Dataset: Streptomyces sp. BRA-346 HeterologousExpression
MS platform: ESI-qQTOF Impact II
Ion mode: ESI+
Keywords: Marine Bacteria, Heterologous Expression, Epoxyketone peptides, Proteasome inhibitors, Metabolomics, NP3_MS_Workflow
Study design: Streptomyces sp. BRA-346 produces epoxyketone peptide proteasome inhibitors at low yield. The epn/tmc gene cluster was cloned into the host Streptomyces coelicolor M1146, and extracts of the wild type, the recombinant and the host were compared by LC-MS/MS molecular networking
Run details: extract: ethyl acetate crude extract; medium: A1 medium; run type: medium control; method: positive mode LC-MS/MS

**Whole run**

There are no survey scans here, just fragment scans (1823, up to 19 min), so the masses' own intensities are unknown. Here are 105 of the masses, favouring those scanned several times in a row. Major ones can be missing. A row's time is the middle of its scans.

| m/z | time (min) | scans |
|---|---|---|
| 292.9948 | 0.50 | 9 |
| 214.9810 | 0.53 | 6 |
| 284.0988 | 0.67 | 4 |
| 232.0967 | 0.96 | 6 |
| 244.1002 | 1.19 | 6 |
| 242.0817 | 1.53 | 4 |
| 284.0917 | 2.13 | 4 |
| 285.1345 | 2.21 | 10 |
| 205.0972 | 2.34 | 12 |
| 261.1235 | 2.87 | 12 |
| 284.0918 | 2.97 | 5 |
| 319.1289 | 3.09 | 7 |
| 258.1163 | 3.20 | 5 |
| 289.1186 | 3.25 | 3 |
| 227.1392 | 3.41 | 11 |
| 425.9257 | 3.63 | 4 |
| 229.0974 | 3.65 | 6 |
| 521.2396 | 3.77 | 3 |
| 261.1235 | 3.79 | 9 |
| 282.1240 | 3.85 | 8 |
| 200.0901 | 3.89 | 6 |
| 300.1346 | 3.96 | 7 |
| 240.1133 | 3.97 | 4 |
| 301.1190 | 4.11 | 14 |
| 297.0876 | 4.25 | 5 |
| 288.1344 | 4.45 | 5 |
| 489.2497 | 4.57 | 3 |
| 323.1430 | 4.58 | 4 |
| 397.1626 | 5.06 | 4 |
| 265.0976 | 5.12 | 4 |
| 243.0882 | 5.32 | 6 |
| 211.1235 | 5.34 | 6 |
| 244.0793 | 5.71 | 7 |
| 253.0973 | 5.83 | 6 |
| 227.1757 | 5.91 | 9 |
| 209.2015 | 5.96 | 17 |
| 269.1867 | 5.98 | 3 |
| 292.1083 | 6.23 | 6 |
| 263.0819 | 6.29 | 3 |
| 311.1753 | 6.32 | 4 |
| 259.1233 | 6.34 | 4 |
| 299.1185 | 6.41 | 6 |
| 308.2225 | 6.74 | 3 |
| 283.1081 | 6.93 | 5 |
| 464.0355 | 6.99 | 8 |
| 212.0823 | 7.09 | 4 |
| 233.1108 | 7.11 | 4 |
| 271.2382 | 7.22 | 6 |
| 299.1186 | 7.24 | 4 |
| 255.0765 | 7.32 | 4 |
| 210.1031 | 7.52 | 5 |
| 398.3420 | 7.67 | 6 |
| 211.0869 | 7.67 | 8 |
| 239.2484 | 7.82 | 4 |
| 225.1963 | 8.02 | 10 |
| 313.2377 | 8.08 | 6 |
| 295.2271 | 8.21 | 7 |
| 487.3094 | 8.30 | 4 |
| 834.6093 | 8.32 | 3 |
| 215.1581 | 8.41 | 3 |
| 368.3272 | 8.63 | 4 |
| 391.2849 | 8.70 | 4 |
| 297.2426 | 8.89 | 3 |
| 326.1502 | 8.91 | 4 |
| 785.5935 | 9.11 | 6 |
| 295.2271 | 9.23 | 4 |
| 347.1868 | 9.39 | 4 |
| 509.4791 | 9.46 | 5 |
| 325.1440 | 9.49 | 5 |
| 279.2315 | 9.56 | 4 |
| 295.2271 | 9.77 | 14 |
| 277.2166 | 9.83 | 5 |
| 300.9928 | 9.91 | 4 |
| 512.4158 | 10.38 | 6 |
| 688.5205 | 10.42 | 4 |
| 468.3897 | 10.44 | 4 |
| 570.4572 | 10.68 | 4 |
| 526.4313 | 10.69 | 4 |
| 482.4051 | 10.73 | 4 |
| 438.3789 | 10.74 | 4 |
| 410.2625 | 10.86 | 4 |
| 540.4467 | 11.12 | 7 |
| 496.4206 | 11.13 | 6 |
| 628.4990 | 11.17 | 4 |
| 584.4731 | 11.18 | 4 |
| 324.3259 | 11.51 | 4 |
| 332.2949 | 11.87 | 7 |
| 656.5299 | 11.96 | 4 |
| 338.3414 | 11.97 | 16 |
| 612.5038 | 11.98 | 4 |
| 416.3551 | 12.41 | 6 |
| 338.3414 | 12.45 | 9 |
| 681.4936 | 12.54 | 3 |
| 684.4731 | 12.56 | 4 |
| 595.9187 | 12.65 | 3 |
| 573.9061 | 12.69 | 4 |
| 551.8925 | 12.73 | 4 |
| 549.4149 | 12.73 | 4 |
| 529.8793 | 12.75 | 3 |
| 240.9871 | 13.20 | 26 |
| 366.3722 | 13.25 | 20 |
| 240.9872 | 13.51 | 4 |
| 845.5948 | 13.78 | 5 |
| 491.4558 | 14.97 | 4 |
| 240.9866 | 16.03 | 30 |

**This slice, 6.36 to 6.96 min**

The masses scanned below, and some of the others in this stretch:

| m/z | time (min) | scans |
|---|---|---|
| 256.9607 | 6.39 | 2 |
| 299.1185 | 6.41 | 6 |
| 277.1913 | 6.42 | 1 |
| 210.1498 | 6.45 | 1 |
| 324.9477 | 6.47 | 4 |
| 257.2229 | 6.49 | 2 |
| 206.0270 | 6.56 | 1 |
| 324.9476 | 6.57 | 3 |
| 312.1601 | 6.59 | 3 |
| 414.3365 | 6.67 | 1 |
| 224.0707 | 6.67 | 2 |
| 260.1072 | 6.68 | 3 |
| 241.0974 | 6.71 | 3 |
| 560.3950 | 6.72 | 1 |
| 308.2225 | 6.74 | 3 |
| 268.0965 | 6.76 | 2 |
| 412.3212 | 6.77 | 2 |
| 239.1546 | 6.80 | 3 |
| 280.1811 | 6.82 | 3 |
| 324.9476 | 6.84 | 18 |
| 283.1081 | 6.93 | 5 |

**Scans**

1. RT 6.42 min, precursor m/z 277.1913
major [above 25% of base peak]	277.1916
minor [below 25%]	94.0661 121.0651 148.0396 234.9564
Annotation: Peaks explained: 148.0396 C8H6NO2+, 121.0651 C8H9O+, 94.0661 C6H8N+. Ion formula probably C16H25N2O2+.

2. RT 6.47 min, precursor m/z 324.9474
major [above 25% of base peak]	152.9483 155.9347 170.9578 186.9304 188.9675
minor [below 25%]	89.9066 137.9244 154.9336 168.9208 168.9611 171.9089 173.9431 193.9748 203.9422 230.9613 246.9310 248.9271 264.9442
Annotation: Likely inorganic or metal-containing ion.

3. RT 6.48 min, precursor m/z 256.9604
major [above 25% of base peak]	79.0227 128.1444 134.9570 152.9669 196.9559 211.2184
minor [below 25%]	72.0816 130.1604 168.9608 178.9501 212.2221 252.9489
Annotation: Unknown.

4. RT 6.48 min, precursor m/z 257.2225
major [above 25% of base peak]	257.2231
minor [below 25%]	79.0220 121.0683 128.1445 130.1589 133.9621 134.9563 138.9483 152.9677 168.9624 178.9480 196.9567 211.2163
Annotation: Assigned product ions: 130.1589 C8H20N+, 128.1445 C8H18N+. Ion formula probably C14H29N2O2+.

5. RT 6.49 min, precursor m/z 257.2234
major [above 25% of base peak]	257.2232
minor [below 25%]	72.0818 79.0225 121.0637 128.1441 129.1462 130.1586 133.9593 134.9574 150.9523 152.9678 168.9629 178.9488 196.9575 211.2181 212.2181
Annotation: Precursor loses CH2O2 to 211.2181. Fragment formulas: 211.2181 C13H27N2+, 130.1586 C8H20N+, 128.1441 C8H18N+, 72.0818 C4H10N+. Ion formula probably C14H29N2O2+.

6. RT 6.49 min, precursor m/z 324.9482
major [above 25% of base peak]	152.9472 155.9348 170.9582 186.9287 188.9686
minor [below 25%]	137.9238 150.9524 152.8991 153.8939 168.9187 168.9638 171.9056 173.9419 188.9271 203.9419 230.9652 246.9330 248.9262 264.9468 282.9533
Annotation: Likely inorganic or metal-containing ion.

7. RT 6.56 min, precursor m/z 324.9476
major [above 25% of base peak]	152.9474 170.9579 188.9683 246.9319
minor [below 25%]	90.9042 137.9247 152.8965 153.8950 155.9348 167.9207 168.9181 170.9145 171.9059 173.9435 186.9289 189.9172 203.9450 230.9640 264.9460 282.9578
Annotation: Likely inorganic or metal-containing ion.

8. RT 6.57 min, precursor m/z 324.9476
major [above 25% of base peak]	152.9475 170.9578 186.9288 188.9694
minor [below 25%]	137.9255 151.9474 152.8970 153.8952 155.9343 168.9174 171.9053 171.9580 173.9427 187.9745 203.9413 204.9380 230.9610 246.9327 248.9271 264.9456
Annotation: Likely inorganic or metal-containing ion.

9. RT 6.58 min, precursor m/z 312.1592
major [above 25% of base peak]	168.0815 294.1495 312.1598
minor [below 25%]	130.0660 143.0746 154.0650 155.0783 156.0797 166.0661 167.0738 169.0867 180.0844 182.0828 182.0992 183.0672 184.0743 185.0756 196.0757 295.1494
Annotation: Fragments: 294.1495 C19H20NO2+, 168.0815 C12H10N+. The ion is C19H22NO3+.

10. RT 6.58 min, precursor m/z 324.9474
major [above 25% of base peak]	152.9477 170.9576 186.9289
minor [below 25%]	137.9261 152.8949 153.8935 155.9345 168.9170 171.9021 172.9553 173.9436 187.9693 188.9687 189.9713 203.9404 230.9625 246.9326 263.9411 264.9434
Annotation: Likely inorganic or metal-containing ion.

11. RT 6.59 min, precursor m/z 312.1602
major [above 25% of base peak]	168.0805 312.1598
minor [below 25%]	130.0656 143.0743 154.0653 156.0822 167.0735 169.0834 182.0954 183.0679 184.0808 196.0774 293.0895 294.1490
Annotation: The ion is C19H22NO3+.

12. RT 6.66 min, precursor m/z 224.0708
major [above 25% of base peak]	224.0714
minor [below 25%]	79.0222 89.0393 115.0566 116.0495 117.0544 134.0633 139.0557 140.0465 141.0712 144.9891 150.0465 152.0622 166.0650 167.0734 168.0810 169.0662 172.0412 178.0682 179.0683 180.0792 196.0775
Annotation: Assigned ions: 196.0775 C13H10NO+, 168.0810 C12H10N+, 116.0495 C8H6N+, 89.0393 C7H5+. The ion is C14H10NO2+.

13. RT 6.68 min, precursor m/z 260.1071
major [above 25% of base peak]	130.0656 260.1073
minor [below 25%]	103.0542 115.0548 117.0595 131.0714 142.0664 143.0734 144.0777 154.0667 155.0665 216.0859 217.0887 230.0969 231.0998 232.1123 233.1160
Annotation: Peaks explained: 232.1123 C17H14N+, 230.0969 C17H12N+, 130.0656 C9H8N+. The ion is C18H14NO+.

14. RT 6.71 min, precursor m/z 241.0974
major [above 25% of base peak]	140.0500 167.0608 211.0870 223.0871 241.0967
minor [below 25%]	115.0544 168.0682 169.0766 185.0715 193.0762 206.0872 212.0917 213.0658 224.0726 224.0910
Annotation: Fragments: 223.0871 C14H11N2O+, 211.0870 C13H11N2O+, 185.0715 C11H9N2O+, 169.0766 C11H9N2+, 167.0608 C11H7N2+, 140.0500 C10H6N+. Ion C14H13N2O2+, likely [M+H]+ of C14H12N2O2; structure open.
Ranked candidates for C14H12N2O2 [M+H]+:
  3-hydroxy-1-(9H-pyrido[3,4-b]indol-1-yl)propan-1-one, O=C(CCO)c1nccc2c1[nH]c1ccccc12 (in silico), p=19%
  not listed, p=81%

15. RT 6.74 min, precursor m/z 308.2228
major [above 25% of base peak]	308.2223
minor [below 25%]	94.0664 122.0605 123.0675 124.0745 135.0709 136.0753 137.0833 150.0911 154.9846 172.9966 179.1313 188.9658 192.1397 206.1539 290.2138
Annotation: Precursor loses H2O to 290.2138. Low-mass fragments fit 122.0605 C7H8NO+.

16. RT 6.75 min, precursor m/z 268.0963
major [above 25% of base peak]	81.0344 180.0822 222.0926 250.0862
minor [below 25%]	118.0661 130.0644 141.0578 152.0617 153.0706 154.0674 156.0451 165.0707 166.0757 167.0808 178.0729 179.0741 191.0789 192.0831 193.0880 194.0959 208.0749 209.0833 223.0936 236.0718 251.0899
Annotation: Precursor loses H2O to 250.0862, CH4O to 236.0718, CH2O2 to 222.0926, C2H2O3 to 194.0959. Peaks explained: 222.0926 C15H12NO+, 180.0822 C13H10N+, 81.0344 C5H5O+. Ion C16H14NO3+, likely [M+H]+ of C16H13NO3; structure open.

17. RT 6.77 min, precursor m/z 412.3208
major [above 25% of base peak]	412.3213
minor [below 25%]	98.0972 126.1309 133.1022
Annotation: Fragments: 133.1022 C10H13+, 98.0972 C6H12N+. The ion is C27H42NO2+.

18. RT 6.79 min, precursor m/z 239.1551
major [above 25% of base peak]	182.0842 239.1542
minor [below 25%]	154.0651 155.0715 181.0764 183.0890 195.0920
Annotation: Fragments: 195.0920 C13H11N2+, 181.0764 C12H9N2+, 154.0651 C11H8N+. The ion is C16H19N2+.

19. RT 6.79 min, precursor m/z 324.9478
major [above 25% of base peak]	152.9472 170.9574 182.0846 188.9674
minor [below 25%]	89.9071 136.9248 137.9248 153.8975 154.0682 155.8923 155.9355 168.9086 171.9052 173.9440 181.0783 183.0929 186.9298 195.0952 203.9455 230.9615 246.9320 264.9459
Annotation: Likely inorganic or metal-containing ion.

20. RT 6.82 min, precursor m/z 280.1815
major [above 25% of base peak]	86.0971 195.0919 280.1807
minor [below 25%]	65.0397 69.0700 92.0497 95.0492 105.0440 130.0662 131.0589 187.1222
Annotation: Fragment formulas: 195.0919 C13H11N2+, 92.0497 C6H6N+, 86.0971 C5H12N+. Ion C18H22N3+, likely [M+H]+ of C18H21N3; structure open. Class: Benzene and substituted derivatives.
Ranked candidates for C18H21N3 [M+H]+:
  N,N'-diphenylpiperidine-1-carboximidamide, c1ccc(N=C(Nc2ccccc2)N2CCCCC2)cc1, p=44%
  not listed, p=56%

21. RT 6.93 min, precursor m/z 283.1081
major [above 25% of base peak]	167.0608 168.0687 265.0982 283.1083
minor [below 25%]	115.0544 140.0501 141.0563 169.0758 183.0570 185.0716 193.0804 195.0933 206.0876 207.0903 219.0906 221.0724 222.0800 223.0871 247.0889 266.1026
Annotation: Assigned ions: 265.0982 C16H13N2O2+, 169.0758 C11H9N2+, 167.0608 C11H7N2+, 140.0501 C10H6N+. Ion C16H15N2O3+, likely [M+H]+ of C16H14N2O3; structure open.

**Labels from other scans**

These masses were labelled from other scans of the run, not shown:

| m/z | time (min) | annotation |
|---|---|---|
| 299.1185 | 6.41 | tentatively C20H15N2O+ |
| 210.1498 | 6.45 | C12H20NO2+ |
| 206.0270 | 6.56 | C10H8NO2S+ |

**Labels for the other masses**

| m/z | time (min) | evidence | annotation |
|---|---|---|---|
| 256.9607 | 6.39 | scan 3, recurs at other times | unlabelled (perhaps background, or a peak's tail) |
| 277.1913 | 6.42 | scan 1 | tentatively C16H25N2O2+ |
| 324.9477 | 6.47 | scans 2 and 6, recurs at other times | probably an inorganic or metal-containing ion (perhaps background, or a peak's tail) |
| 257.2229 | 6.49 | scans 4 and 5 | tentatively C14H29N2O2+ |
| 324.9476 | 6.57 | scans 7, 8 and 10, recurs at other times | probably an inorganic or metal-containing ion (perhaps background, or a peak's tail) |
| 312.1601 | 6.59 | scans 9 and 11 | C19H22NO3+ |
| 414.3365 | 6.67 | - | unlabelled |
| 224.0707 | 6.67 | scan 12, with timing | probably [M+H-NH3]+ of the molecule that gives 241.0974 (C14H12N2O2) |
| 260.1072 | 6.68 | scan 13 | C18H14NO+ |
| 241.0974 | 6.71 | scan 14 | probably C14H12N2O2 [M+H]+ |
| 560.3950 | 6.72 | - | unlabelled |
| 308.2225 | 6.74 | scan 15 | unlabelled |
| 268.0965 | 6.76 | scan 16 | probably C16H13NO3 [M+H]+ |
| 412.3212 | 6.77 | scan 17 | C27H42NO2+ |
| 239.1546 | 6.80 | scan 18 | C16H19N2+ |
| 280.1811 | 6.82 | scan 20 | probably C18H21N3 [M+H]+ |
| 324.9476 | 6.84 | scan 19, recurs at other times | probably an inorganic or metal-containing ion (perhaps background, or a peak's tail) |
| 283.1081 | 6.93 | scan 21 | probably C16H14N2O3 [M+H]+ |

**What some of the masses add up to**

- At 6.71 min, 2 masses probably come from one molecule, C14H12N2O2: 241.0974 [M+H]+ and 224.0707 [M+H-NH3]+.